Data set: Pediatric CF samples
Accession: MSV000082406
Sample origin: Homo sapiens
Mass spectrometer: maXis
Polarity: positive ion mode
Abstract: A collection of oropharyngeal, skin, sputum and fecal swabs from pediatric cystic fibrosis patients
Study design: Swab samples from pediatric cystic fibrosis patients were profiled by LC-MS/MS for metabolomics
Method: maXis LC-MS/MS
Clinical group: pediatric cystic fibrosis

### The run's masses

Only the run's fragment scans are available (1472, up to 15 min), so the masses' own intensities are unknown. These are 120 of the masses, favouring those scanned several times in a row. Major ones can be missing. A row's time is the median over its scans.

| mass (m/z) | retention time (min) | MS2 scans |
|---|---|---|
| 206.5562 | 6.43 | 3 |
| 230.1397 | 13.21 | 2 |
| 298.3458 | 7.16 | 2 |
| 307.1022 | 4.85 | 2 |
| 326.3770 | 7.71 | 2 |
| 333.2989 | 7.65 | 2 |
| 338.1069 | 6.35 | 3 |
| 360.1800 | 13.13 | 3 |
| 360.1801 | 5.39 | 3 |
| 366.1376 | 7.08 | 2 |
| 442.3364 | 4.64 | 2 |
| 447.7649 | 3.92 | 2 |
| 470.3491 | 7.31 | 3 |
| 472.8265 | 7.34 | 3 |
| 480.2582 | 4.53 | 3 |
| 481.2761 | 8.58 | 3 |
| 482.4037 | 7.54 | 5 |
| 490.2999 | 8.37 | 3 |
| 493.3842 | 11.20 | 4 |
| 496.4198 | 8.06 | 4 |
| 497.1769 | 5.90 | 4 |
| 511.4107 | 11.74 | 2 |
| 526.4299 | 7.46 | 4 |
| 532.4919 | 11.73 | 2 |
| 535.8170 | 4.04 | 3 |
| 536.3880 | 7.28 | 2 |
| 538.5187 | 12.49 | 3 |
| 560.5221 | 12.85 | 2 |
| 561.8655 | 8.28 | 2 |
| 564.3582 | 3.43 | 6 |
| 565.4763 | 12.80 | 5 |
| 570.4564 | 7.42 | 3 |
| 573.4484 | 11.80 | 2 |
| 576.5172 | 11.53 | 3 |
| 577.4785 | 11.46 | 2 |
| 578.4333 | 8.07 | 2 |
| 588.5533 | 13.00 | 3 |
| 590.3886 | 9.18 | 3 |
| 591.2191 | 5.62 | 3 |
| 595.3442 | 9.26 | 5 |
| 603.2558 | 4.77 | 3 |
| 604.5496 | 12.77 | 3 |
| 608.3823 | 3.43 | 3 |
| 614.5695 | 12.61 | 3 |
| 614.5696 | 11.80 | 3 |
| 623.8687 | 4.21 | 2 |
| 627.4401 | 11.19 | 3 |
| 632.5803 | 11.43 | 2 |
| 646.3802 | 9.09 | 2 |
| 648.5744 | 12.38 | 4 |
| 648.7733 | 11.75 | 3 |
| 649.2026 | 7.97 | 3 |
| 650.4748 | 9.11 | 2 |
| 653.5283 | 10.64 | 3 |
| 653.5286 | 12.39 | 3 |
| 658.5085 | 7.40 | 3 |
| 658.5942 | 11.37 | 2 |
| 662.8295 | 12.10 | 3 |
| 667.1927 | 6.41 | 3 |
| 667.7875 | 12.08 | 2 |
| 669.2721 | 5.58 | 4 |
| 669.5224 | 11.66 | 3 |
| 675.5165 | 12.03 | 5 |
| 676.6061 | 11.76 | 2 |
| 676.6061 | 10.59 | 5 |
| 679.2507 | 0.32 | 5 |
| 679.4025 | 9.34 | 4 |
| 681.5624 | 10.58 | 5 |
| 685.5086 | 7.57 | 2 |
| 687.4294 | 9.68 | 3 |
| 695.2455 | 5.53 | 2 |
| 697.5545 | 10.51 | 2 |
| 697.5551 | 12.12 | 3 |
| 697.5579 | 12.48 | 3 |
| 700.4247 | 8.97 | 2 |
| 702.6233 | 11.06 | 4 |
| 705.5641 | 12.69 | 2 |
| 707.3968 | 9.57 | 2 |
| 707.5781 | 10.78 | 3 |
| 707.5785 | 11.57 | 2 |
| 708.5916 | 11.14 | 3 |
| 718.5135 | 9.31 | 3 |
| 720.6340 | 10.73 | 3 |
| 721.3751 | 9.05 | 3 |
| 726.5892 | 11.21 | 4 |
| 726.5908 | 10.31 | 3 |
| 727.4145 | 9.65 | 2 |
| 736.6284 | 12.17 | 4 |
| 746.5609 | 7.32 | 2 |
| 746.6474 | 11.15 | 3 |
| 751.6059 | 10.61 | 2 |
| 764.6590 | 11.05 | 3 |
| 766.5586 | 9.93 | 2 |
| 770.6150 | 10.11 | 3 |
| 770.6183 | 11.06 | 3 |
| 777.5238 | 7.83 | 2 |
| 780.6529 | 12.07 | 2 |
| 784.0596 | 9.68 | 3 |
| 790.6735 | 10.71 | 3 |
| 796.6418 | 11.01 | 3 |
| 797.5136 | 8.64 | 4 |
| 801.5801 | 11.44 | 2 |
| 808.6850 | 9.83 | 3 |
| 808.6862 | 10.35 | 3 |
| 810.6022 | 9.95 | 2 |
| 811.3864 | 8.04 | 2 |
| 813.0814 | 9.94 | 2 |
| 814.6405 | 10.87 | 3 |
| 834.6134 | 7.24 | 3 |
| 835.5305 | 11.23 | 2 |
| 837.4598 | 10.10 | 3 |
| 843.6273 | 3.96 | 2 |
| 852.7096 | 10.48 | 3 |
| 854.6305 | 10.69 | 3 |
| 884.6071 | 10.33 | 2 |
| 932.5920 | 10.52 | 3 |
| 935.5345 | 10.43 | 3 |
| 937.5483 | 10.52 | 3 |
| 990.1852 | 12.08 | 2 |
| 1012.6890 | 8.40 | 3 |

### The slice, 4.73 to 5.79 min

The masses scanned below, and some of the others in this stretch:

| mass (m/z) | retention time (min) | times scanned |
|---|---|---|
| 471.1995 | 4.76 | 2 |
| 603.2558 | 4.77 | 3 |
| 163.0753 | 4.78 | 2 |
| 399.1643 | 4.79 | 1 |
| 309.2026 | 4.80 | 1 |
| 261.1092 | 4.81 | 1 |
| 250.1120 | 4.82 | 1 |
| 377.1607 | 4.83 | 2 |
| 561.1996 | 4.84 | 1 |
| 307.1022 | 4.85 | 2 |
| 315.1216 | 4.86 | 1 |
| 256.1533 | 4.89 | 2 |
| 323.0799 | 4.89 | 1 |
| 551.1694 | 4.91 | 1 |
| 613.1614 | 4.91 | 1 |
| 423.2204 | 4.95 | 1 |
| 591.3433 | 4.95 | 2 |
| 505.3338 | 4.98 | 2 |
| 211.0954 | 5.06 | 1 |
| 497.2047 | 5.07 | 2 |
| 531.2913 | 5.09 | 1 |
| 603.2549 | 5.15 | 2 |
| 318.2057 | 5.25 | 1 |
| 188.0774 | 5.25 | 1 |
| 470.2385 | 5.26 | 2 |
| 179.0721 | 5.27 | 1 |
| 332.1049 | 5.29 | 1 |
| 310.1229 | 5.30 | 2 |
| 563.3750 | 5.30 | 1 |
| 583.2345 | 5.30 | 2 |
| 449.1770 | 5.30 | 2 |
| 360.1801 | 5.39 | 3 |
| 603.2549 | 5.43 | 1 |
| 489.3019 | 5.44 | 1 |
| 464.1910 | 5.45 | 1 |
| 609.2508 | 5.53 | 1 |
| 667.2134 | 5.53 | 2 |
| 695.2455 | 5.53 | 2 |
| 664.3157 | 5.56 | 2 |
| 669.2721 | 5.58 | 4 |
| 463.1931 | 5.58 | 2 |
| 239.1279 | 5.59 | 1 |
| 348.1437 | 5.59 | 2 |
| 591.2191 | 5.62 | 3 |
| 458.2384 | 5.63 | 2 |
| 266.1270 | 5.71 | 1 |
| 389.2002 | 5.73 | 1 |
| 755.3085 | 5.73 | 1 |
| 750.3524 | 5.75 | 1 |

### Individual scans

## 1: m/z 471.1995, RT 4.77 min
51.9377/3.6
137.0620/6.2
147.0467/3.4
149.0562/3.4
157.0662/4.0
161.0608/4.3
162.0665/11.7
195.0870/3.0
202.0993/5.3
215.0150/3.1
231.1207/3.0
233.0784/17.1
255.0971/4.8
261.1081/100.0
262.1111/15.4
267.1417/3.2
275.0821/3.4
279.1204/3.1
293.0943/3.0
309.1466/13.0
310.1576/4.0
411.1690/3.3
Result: Ion formula probably C24H32NaO8+. A better scan would help confirm this.
Fragment ions: 162.0665 C10H10O2+• | 233.0784 C11H14NaO4+ | 255.0971 C14H16NaO3+ | 261.1081 C13H18NaO4+

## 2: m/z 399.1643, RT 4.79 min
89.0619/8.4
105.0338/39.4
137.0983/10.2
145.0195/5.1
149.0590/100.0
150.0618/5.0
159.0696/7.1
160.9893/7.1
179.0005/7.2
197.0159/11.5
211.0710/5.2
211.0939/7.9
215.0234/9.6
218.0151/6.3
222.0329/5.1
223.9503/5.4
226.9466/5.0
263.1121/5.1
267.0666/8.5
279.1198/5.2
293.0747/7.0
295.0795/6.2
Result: Ion formula probably C20H23N4O5+.
Fragment ions: 105.0338 C7H5O+ | 149.0590 C9H9O2+ | 211.0710 C9H11N2O4+ | 263.1121 C12H15N4O3+

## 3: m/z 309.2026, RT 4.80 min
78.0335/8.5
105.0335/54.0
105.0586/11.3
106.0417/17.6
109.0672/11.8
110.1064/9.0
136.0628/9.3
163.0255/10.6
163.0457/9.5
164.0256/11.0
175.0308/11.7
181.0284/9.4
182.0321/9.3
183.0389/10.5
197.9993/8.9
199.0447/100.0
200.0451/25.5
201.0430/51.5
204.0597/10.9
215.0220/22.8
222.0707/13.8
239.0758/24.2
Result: Fragments with one fitting formula: 78.0335 C5H4N+.

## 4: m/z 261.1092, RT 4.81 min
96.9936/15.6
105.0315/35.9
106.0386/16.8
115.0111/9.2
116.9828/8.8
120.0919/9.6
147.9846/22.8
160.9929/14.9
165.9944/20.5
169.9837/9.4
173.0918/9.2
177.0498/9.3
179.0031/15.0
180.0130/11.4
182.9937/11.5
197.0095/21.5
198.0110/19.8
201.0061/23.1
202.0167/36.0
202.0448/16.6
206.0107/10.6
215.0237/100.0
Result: Unassigned.

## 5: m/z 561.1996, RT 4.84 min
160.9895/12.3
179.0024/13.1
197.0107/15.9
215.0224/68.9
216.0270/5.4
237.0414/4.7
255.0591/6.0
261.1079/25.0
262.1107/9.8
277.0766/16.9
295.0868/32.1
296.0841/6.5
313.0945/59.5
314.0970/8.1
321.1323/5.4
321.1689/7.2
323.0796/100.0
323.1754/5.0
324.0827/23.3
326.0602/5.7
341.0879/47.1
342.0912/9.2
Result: Likely formula C29H28F4N2O5 ([M+H]+, ion C29H29F4N2O5+). A better scan would help confirm this.
Candidates for C29H28F4N2O5 [M+H]+, with the chance of each: COCCCOC(=O)Cc1ccc(C)cc1OCc1cc(-c2ccnc(CN)c2F)c2occ(C(F)(F)F)c2c1 0.21 | something else 0.79
Fragment ions: 326.0602 C18H10F2NO3+ | 341.0879 C19H12F3N2O+

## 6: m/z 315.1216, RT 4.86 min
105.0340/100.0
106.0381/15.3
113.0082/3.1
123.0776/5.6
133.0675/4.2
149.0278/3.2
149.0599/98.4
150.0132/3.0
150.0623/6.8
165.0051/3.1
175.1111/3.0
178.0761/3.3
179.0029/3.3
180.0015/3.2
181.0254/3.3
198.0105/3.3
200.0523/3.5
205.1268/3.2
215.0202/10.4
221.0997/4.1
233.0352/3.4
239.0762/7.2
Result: [M+H]+ of C18H18O5; best candidate, uncertain: Diethylene glycol dibenzoate, O=C(OCCOCCOC(=O)c1ccccc1)c1ccccc1.
Candidates for C18H18O5 [M+H]+, with the chance of each: Diethylene glycol dibenzoate, O=C(OCCOCCOC(=O)c1ccccc1)c1ccccc1 0.66 | something else 0.34
Fragment ions: 105.0340 C7H5O+ | 149.0599 C9H9O2+

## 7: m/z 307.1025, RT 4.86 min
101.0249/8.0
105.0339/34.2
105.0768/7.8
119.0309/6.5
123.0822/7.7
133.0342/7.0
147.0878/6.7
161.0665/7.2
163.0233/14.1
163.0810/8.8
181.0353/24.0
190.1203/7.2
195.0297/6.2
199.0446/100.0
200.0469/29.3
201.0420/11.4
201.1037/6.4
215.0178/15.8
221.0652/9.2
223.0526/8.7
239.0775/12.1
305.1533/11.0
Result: Tentative formulas, best first: C13H15N4O5+ 0.43; C13H23O4S2+ 0.09.

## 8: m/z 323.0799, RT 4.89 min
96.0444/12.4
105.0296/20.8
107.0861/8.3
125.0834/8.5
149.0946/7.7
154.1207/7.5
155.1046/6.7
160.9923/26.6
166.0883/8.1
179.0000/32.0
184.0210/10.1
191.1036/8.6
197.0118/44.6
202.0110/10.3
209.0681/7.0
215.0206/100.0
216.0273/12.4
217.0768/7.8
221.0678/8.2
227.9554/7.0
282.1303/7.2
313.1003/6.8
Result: Fragments with one fitting formula: 107.0861 C8H11+, 96.0444 C5H6NO+.

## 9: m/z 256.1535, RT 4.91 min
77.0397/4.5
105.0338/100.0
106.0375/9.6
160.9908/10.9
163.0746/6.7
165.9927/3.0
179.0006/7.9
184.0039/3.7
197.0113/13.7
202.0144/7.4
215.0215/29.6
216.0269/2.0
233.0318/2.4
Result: Likely formula C13H18O4 ([M+NH4]+, ion C13H22NO4+).
Fragment ions: 105.0338 C7H5O+ | 163.0746 C10H11O2+

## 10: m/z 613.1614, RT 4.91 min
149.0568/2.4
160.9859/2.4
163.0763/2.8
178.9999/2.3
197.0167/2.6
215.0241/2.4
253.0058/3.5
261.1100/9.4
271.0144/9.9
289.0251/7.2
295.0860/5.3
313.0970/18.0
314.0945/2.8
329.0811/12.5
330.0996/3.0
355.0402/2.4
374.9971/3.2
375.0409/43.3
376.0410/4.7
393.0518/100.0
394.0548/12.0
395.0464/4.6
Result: Tentative formulas, best first: C27H30N2NaO13+ 0.08.

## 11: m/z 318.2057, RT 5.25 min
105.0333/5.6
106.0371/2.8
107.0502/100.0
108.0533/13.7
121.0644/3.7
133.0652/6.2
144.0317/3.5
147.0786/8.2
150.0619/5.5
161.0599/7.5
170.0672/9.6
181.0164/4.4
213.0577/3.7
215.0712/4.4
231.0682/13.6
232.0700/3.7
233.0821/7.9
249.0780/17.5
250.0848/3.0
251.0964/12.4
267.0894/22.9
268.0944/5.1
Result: Ion formula probably C19H28NO3+.

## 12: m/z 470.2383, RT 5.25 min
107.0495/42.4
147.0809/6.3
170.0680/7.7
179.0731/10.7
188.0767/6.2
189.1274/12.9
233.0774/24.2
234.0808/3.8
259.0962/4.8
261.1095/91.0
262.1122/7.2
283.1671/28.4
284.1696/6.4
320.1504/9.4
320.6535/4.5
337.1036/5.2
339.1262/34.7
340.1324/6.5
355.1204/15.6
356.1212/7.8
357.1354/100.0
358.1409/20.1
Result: Fragments with one fitting formula: 107.0495 C7H7O+.

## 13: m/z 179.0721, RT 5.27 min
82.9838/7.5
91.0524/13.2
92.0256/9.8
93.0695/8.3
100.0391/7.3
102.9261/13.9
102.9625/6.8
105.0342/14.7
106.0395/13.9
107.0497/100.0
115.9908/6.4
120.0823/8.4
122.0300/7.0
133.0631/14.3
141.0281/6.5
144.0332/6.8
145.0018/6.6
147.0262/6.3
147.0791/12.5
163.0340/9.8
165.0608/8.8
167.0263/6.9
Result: No annotation.

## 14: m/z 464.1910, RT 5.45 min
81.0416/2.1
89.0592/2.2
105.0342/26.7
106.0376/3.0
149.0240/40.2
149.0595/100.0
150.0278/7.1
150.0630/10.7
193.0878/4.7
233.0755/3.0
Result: Likely formula C23H26O9 ([M+NH4]+, ion C23H30NO9+). Class: Benzene and substituted derivatives. A better scan would help confirm this.
Candidates for C23H26O9 [M+NH4]+, with the chance of each: O=C(OCCOCCOC(=O)c1ccccc1C(=O)OCCOCCO)c1ccccc1 (in silico) 0.07 | O=C(OCCOCCOCCOCCOC(=O)c1ccccc1C(=O)O)c1ccccc1 (in silico) 0.06 | something else 0.87
Fragment ions: 149.0595 C9H9O2+

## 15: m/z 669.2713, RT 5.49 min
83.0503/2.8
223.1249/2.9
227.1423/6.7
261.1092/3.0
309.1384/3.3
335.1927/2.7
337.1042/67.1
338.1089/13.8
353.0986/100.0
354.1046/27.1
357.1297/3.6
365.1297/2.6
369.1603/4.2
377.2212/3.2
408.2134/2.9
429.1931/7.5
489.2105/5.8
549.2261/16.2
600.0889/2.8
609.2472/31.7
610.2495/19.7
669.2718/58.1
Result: Ion formula probably C30H46NaO15+.
Fragment ions: 227.1423 C16H19O+ | 429.1931 C17H33O12+ | 489.2105 C24H34NaO9+ | 609.2472 C28H42NaO13+ loss of C2H4O2 | 669.2718 precursor

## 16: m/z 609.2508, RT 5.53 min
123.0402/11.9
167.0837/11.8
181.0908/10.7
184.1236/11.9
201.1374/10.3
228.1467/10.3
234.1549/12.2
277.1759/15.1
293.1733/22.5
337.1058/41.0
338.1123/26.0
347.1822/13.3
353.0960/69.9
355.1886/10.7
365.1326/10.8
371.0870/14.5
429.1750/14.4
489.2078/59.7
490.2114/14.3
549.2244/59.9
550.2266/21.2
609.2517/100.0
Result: The ion is C28H42NaO13+. A better scan would help confirm this.

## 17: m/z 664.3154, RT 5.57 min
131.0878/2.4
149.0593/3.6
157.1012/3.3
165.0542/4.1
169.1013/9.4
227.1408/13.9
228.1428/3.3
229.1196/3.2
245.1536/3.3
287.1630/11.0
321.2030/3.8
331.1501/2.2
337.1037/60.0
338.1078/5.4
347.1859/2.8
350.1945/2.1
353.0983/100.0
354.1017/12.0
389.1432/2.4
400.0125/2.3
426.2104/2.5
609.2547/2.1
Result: Ion formula probably C30H50NO15+. This ion alone may not settle the call.

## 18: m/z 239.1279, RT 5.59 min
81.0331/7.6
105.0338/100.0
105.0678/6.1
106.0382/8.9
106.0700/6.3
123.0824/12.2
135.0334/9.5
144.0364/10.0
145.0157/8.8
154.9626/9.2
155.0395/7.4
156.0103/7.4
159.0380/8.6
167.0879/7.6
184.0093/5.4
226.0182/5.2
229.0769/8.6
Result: Likely formula C13H18O4 ([M+H]+, ion C13H19O4+). A better scan would help confirm this.
Candidates for C13H18O4 [M+H]+, with the chance of each: 1-(2-hydroxypropoxy)propan-2-yl benzoate, CC(O)COCC(C)OC(=O)c1ccccc1 0.10 | 3-(3-hydroxypropoxy)propyl benzoate, O=C(OCCCOCCCO)c1ccccc1 0.08 | 2-(2-hydroxypropoxy)propyl benzoate, CC(O)COC(C)COC(=O)c1ccccc1 0.06 | 1-(1-hydroxypropan-2-yloxy)propan-2-yl benzoate, CC(CO)OCC(C)OC(=O)c1ccccc1 0.04 | 2-(1-hydroxypropan-2-yloxy)propyl benzoate, CC(CO)OC(C)COC(=O)c1ccccc1 0.03 | something else 0.69
Fragment ions: 81.0331 C5H5O+ | 105.0338 C7H5O+

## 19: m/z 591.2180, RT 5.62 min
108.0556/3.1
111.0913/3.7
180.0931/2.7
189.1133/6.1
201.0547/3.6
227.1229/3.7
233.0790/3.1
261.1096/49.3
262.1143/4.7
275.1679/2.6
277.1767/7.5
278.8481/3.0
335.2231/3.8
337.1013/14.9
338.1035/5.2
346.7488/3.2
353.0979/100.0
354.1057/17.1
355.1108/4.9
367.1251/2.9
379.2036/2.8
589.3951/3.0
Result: Ion formula probably C31H36NaO10+.
Fragment ions: 261.1096 C13H18NaO4+ | 277.1767 C15H26NaO3+ | 353.0979 C18H18NaO6+ | 354.1057 C18H19NaO6+•

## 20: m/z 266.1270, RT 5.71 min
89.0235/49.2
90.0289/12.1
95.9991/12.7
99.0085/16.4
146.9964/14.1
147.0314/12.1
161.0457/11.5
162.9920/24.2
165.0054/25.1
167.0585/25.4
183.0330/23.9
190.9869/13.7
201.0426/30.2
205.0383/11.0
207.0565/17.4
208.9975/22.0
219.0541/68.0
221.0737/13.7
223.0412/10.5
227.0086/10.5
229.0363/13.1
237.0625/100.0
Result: Fragments with one fitting formula: 89.0235 C3H5O3+.

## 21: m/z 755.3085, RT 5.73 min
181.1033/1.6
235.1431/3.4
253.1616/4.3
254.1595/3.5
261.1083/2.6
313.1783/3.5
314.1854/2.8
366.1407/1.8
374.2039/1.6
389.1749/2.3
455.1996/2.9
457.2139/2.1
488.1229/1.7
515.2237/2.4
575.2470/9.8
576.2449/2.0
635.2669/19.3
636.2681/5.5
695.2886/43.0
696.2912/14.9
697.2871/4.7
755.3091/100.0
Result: Ion formula probably C34H52NaO17+.
Fragment ions: 261.1083 C13H18NaO4+ | 313.1783 C20H25O3+ | 389.1749 C25H25O4+ | 515.2237 C26H36NaO9+ | 575.2470 C28H40NaO11+ | 755.3091 precursor

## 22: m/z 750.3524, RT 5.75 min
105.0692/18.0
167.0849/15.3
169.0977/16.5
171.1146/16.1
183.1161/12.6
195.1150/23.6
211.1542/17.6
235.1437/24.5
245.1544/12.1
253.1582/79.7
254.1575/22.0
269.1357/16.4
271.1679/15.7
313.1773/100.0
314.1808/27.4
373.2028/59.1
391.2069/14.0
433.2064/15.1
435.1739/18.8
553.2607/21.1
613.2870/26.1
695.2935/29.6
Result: Ion formula probably C34H56NO17+. This ion alone may not settle the call.
Fragment ions: 105.0692 C8H9+ | 167.0849 C13H11+ | 183.1161 C14H15+ | 253.1582 C18H21O+ | 271.1679 C18H23O2+ | 313.1773 C20H25O3+ | 373.2028 C25H27NO2+• | 433.2064 C20H33O10+ | 435.1739 C18H29NO11+• | 553.2607 C28H41O11+ | 613.2870 C33H43NO10+•

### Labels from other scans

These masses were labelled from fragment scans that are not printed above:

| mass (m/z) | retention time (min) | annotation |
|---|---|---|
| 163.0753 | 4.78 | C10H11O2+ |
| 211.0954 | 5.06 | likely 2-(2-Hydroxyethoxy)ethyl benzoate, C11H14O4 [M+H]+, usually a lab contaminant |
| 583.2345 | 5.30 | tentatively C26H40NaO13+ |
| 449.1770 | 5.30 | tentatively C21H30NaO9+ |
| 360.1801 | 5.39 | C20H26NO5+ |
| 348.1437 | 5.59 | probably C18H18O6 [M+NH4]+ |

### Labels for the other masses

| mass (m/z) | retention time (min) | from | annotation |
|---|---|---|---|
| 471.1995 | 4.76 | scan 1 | tentatively C24H32NaO8+ |
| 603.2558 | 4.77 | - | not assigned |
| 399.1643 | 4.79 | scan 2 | tentatively C20H23N4O5+ |
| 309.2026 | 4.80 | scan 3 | not assigned |
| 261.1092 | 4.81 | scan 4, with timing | probably [M+Na]+ of the molecule that gives 256.1533 (C13H18O4) |
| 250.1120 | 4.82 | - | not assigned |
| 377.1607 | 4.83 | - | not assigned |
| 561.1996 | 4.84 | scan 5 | probably C29H28F4N2O5 [M+H]+ |
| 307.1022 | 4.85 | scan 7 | not assigned |
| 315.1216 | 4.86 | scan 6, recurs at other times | tentatively Diethylene glycol dibenzoate, C18H18O5 [M+H]+, usually a lab contaminant (perhaps background, or a peak's tail) |
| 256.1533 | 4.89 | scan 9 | probably C13H18O4 [M+NH4]+ |
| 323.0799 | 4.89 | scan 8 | not assigned |
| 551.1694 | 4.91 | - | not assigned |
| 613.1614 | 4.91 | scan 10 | not assigned |
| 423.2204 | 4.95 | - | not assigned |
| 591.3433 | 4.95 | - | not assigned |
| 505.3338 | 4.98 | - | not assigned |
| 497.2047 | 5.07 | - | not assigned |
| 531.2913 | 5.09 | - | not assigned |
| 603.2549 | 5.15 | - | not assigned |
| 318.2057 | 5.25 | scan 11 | tentatively C19H28NO3+ |
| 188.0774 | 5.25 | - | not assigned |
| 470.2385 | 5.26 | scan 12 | not assigned |
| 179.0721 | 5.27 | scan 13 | not assigned |
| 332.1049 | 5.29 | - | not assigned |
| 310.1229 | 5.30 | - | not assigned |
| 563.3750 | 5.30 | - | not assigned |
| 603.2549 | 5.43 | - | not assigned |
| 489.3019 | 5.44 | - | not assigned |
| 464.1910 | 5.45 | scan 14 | probably C23H26O9 [M+NH4]+ |
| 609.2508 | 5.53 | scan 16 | probably C28H42NaO13+ |
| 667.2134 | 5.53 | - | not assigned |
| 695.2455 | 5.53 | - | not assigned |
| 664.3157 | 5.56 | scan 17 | tentatively C30H50NO15+ |
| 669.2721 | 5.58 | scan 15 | tentatively C30H46NaO15+ |
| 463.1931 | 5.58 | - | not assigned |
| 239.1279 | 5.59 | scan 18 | probably C13H18O4 [M+H]+ |
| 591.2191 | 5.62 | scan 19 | tentatively C31H36NaO10+ |
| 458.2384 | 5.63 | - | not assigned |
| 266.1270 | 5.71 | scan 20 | not assigned |
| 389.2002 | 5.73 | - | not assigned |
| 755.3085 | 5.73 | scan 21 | tentatively C34H52NaO17+ |
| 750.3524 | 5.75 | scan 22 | tentatively C34H56NO17+ |

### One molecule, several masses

- At 4.89 min, 2 masses probably come from one molecule, C13H18O4: 256.1533 [M+NH4]+ and 261.1092 [M+Na]+.